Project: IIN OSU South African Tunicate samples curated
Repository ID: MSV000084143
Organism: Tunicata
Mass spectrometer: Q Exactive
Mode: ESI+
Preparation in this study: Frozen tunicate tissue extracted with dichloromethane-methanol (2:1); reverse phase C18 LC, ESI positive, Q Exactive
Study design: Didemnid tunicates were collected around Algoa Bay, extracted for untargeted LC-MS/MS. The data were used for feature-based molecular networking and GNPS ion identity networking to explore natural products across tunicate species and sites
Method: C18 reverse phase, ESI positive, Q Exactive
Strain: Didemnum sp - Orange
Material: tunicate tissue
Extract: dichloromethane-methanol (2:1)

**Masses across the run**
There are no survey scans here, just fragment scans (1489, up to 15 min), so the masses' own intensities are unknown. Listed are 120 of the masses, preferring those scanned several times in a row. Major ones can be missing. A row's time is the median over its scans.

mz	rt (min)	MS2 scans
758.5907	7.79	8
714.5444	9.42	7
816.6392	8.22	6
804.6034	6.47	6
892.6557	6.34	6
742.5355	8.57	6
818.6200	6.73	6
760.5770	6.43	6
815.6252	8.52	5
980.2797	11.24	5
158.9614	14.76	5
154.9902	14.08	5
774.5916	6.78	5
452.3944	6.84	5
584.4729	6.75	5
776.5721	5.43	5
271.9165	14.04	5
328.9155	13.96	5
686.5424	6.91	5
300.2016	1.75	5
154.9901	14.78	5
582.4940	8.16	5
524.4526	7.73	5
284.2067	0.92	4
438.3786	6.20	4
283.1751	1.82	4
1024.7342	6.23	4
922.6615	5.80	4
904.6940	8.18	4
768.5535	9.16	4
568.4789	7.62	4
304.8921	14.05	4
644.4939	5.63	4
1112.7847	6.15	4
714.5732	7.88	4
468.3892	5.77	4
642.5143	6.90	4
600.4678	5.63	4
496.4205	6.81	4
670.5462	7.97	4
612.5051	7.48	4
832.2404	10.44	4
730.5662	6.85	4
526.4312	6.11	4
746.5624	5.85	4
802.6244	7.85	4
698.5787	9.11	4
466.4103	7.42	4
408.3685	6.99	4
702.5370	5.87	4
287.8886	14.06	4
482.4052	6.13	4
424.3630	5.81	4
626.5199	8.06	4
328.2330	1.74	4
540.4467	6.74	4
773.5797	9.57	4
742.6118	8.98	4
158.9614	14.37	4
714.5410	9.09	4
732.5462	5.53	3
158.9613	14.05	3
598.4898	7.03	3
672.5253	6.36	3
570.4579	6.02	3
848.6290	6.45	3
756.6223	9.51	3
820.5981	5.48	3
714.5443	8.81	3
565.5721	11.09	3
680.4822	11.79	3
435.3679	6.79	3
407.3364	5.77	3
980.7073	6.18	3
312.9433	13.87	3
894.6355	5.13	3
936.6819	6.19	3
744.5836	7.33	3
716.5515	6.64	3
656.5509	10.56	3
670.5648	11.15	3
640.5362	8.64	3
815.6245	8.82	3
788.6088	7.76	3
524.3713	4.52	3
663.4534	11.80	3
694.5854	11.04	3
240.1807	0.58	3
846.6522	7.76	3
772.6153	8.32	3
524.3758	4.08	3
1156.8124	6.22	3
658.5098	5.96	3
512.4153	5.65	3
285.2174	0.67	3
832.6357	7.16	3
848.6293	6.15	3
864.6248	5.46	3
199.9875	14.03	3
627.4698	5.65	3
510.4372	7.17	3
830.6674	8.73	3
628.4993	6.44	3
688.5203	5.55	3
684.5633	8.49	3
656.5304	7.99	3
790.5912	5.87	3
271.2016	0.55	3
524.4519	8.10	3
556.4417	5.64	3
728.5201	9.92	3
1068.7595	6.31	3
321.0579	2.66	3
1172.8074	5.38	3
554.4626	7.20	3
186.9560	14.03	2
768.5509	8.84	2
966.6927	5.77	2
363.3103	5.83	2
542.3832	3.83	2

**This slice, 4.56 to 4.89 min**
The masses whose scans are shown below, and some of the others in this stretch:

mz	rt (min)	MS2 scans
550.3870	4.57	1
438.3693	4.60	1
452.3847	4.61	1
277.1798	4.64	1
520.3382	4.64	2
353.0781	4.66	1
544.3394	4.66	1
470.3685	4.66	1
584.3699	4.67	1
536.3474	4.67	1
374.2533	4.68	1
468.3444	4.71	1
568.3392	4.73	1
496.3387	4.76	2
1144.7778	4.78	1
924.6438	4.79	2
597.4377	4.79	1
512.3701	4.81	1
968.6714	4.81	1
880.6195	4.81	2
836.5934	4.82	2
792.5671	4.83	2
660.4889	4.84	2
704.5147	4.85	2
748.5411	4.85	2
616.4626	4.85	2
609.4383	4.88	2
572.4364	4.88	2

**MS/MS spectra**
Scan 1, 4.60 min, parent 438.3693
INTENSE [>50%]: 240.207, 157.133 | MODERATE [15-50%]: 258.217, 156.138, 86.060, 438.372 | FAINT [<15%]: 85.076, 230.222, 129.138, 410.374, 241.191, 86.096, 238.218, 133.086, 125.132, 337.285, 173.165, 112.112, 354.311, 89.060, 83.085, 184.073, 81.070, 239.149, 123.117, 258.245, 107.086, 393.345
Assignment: C25H48N3O3+; most likely C25H47N3O3 as [M+H]+. No structure assigned.
Peak assignments: 438.372 = precursor; 410.374 = C24H48N3O2+ loss of CO; 354.311 = C20H40N3O2+ loss of C5H8O; 337.285 = C20H37N2O2+; 258.217 = C13H28N3O2+; 241.191 = C13H25N2O2+; 240.207 = C13H26N3O+; 230.222 = C12H28N3O+; 173.165 = C9H21N2O+; 157.133 = C8H17N2O+; 156.138 = C9H18NO+; 129.138 = C7H17N2+; 125.132 = C9H17+; 112.112 = C7H14N+; 86.096 = C5H12N+; 86.060 = C4H8NO+; 85.076 = C4H9N2+

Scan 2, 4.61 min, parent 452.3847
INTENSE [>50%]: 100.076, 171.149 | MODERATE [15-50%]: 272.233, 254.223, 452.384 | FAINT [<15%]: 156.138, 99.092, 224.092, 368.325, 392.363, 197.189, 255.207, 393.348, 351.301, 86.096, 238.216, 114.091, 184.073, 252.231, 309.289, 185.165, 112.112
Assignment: Ion formula C26H50N3O3+; adduct and structure open. Class: Fatty Acyls.
Peak assignments: 452.384 = precursor; 272.233 = C14H30N3O2+; 254.223 = C14H28N3O+; 171.149 = C9H19N2O+; 156.138 = C9H18NO+; 100.076 = C5H10NO+; 99.092 = C5H11N2+

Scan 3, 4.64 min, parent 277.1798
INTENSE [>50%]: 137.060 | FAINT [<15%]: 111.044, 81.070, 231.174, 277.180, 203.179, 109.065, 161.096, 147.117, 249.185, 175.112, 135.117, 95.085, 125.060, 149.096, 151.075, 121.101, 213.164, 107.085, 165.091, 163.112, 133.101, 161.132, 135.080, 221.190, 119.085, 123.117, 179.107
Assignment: Ion formula C17H25O3+; adduct and structure open.
Peak assignments: 277.180 = precursor; 249.185 = C16H25O2+ loss of CO; 231.174 = C16H23O+ loss of CH2O2; 203.179 = C15H23+ loss of C2H2O3; 175.112 = C12H15O+; 161.096 = C11H13O+; 147.117 = C11H15+; 137.060 = C8H9O2+; 135.117 = C10H15+; 111.044 = C6H7O2+; 109.065 = C7H9O+; 81.070 = C6H9+

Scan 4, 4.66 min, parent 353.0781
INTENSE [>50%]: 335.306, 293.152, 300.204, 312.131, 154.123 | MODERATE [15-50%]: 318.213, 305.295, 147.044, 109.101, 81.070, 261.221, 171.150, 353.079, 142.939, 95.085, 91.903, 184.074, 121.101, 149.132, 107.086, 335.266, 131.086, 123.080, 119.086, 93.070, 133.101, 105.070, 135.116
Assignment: Small ions: 149.132 C11H17+, 135.116 C10H15+, 131.086 C10H11+, 121.101 C9H13+, 119.086 C9H11+, 109.101 C8H13+, 107.086 C8H11+, 105.070 C8H9+, 95.085 C7H11+, 93.070 C7H9+, 81.070 C6H9+.

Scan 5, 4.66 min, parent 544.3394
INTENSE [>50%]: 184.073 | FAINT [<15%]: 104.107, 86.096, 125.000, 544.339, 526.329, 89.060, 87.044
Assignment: Fragments are those of a lysophosphatidylcholine. Mass fits LPC 20:4, C28H50NO7P, as [M+H]+. Double-bond position and branching are not determined.
Peak assignments: 544.339 = precursor; 184.073 = C5H15NO4P+; 125.000 = C2H6O4P+; 104.107 = C5H14NO+; 86.096 = C5H12N+

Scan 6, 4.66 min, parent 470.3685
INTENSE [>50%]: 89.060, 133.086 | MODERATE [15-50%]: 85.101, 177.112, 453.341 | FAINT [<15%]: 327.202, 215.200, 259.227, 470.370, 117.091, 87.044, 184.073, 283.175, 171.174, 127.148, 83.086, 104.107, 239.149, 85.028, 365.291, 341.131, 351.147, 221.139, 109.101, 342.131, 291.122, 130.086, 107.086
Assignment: Tentatively CCCCCCCCCOCCOCCOCCOCCOCCOCCOCCO (C23H48O8, [M+NH4]+). Class: Organooxygen compounds.
Peak assignments: 470.370 = precursor; 453.341 = C23H49O8+ loss of NH3; 327.202 = C14H31O8+; 283.175 = C12H27O7+; 215.200 = C13H27O2+; 171.174 = C11H23O+; 117.091 = C6H13O2+; 89.060 = C4H9O2+; 87.044 = C4H7O2+; 85.101 = C6H13+
Structure candidates for C23H48O8 [M+NH4]+, most likely first: CCCCCCCCCOCCOCCOCCOCCOCCOCCOCCO (0.62); not listed (0.38)

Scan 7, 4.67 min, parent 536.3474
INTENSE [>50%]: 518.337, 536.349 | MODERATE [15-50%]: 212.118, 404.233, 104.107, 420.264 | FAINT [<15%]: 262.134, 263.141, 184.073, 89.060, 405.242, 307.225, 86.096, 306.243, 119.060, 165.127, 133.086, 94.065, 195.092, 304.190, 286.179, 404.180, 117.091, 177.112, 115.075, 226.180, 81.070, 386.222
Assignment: Formula candidates: C32H46N3O4+, score 0.75. Top candidate: [M+H]+ of C32H45N3O4. Assuming C32H46N3O4+: fragments: 518.337 C32H44N3O3+, 420.264 C26H34N3O2+, 404.233 C25H30N3O2+, 262.134 C17H16N3+, 212.118 C13H14N3+, 104.107 C5H14NO+. Mass differences fit H2O to 518.337.

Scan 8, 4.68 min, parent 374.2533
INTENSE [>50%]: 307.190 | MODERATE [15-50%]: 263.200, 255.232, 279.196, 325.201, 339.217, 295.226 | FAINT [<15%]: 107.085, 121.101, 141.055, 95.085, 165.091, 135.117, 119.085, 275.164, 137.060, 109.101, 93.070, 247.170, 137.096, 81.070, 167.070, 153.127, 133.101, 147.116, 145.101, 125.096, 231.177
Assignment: C19H36NO6+; most likely C19H32O6 as [M+NH4]+. No structure assigned.
Peak assignments: 339.217 = C19H31O5+ loss of H2O + NH3; 325.201 = C18H29O5+; 307.190 = C18H27O4+; 295.226 = C18H31O3+ loss of CH5NO3; 279.196 = C17H27O3+; 275.164 = C17H23O3+; 263.200 = C17H27O2+; 255.232 = C16H31O2+; 247.170 = C16H23O2+; 167.070 = C9H11O3+; 165.091 = C10H13O2+; 153.127 = C10H17O+; 141.055 = C7H9O3+; 137.096 = C9H13O+; 137.060 = C8H9O2+; 135.117 = C10H15+; 121.101 = C9H13+; 119.085 = C9H11+; 109.101 = C8H13+; 107.085 = C8H11+; 95.085 = C7H11+; 93.070 = C7H9+; 81.070 = C6H9+

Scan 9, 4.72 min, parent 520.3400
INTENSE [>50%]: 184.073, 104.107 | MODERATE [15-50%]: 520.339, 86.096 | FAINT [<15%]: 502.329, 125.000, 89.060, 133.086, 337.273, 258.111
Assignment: LPC 18:2, C26H50NO7P, [M+H]+; lysophosphatidylcholine by its class-specific fragments.
Peak assignments: 520.339 = precursor; 502.329 = C26H49NO6P+ loss of H2O; 184.073 = C5H15NO4P+; 125.000 = C2H6O4P+; 104.107 = C5H14NO+; 86.096 = C5H12N+

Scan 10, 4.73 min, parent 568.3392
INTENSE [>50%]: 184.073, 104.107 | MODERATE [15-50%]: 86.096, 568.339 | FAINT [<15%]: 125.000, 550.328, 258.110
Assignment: lysophosphatidylcholine; LPC 22:6; C30H50NO7P; [M+H]+. Double-bond position and branching are not determined.
Peak assignments: 568.339 = precursor; 550.328 = C30H49NO6P+ loss of H2O; 184.073 = C5H15NO4P+; 125.000 = C2H6O4P+; 104.107 = C5H14NO+; 86.096 = C5H12N+

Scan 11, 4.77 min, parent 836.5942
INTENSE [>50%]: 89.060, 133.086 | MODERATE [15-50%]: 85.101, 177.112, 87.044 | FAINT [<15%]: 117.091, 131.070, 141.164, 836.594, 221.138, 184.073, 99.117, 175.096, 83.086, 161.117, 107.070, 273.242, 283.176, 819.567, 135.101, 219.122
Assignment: C40H86NO16+; most likely C40H82O16 as [M+NH4]+. No structure assigned. Class: Organooxygen compounds.
Peak assignments: 836.594 = precursor; 141.164 = C10H21+; 131.070 = C6H11O3+; 117.091 = C6H13O2+; 89.060 = C4H9O2+; 87.044 = C4H7O2+; 85.101 = C6H13+
Structure candidates for C40H82O16 [M+NH4]+, most likely first: CCCCCCCCCCOCCOCCOCCOCCOCCOCCOCCOCCOCCOCCOCCOCCOCCOCCOCCO (0.43); not listed (0.57)

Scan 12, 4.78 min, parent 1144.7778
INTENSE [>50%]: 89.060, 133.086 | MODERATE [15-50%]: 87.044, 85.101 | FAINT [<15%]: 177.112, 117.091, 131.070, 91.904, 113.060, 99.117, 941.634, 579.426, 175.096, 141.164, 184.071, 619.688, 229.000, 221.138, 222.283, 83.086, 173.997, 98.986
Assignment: Small ions: 117.091 C6H13O2+, 89.060 C4H9O2+, 87.044 C4H7O2+, 85.101 C6H13+. Possible markers: 89.060 (polyethylene glycol unit).

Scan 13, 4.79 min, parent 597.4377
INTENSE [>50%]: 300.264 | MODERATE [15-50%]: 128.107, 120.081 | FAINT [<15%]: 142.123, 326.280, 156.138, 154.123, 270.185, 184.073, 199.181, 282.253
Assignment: Formula candidates: C35H57N4O4+, score 0.19. Small ions: 156.138 C9H18NO+, 142.123 C8H16NO+, 128.107 C7H14NO+, 120.081 C8H10N+. Possible markers: 120.081 (phenylalanine immonium).

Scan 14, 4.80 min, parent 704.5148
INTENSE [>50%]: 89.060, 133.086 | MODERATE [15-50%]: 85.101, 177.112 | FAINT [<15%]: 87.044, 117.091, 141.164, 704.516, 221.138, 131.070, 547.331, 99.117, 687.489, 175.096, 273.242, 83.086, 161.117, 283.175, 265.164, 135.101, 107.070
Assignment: Tentatively CCCCCCCCCCOCCOCCOCCOCCOCCOCCOCCOCCOCCOCCOCCOCCO or a related isomer (C34H70O13, [M+NH4]+). Class: Organooxygen compounds.
Peak assignments: 704.516 = precursor; 221.138 = C10H21O5+; 141.164 = C10H21+; 131.070 = C6H11O3+; 117.091 = C6H13O2+; 89.060 = C4H9O2+; 87.044 = C4H7O2+; 85.101 = C6H13+

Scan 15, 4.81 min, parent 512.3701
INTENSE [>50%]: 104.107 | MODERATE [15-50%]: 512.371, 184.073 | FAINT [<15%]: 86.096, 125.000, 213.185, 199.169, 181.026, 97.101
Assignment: Ion formula C25H55NO7P+; adduct and structure open. Class: Glycerophospholipids.
Peak assignments: 512.371 = precursor; 184.073 = C5H15NO4P+; 125.000 = C2H6O4P+; 104.107 = C5H14NO+; 86.096 = C5H12N+

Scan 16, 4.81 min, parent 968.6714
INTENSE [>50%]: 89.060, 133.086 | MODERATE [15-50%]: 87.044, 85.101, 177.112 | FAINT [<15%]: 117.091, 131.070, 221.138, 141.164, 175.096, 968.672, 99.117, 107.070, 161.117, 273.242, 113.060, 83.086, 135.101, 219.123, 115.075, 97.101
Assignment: C46H98NO19+; most likely C46H94O19 as [M+NH4]+. No structure assigned.
Peak assignments: 968.672 = precursor; 131.070 = C6H11O3+; 117.091 = C6H13O2+; 89.060 = C4H9O2+; 87.044 = C4H7O2+; 85.101 = C6H13+

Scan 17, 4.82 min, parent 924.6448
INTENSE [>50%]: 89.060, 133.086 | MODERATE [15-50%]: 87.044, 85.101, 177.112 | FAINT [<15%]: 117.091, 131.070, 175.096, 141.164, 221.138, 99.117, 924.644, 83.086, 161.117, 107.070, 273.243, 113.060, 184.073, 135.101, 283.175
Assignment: Tentatively CCCCCCCCCCOCCOCCOCCOCCOCCOCCOCCOCCOCCOCCOCCOCCOCCOCCOCCOCCOCCO or a related isomer (C44H90O18, [M+NH4]+).
Peak assignments: 924.644 = precursor; 131.070 = C6H11O3+; 117.091 = C6H13O2+; 89.060 = C4H9O2+; 87.044 = C4H7O2+; 85.101 = C6H13+
Structure candidates for C44H90O18 [M+NH4]+, most likely first: CCCCCCCCCCOCCOCCOCCOCCOCCOCCOCCOCCOCCOCCOCCOCCOCCOCCOCCOCCOCCO (0.41); not listed (0.59)

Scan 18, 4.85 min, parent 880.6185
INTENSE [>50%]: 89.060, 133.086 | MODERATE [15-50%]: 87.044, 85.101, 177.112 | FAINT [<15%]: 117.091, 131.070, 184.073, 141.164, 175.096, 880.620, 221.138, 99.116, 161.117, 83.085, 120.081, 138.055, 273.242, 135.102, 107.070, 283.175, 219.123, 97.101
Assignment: C42H90NO17+; most likely C42H86O17 as [M+NH4]+. No structure assigned. Class: Organooxygen compounds.
Peak assignments: 880.620 = precursor; 131.070 = C6H11O3+; 117.091 = C6H13O2+; 89.060 = C4H9O2+; 87.044 = C4H7O2+; 85.101 = C6H13+

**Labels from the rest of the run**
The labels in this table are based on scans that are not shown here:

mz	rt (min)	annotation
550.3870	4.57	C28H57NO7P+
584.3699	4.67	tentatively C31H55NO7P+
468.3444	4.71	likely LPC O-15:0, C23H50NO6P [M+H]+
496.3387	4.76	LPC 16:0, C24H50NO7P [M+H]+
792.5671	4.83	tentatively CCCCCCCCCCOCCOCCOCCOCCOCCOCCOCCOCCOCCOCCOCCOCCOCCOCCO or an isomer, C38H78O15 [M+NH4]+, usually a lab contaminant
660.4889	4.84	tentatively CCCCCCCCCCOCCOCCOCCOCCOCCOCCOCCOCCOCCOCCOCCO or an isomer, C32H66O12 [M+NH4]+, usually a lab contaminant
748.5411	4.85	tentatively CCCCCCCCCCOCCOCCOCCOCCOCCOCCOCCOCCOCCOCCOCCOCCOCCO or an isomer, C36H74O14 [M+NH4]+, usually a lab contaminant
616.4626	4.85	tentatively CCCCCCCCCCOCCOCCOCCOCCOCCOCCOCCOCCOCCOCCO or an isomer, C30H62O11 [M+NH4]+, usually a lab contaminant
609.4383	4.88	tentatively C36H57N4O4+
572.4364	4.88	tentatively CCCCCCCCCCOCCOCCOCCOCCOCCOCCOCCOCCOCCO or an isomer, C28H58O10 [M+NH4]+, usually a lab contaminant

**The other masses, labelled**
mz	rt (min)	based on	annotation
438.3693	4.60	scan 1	probably C25H47N3O3 [M+H]+
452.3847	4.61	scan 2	C26H50N3O3+
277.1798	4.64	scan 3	C17H25O3+
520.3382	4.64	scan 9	LPC 18:2, C26H50NO7P [M+H]+
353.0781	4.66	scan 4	unknown
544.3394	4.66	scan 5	LPC 20:4, C28H50NO7P [M+H]+
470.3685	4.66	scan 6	tentatively CCCCCCCCCOCCOCCOCCOCCOCCOCCOCCO, C23H48O8 [M+NH4]+, usually a lab contaminant
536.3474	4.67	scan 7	unknown
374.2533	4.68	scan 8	probably C19H32O6 [M+NH4]+
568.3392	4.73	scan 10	LPC 22:6, C30H50NO7P [M+H]+
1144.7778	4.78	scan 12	unknown
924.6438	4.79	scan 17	tentatively CCCCCCCCCCOCCOCCOCCOCCOCCOCCOCCOCCOCCOCCOCCOCCOCCOCCOCCOCCOCCO or an isomer, C44H90O18 [M+NH4]+, usually a lab contaminant
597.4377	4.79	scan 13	unknown
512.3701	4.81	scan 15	C25H55NO7P+
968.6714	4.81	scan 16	probably C46H94O19 [M+NH4]+, in a PEG-type series, so probably a contaminant
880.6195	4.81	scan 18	probably C42H86O17 [M+NH4]+, in a PEG-type series, so probably a contaminant
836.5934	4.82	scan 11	probably C40H82O16 [M+NH4]+, in a PEG-type series, so probably a contaminant
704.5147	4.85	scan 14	tentatively CCCCCCCCCCOCCOCCOCCOCCOCCOCCOCCOCCOCCOCCOCCOCCO or an isomer, C34H70O13 [M+NH4]+, usually a lab contaminant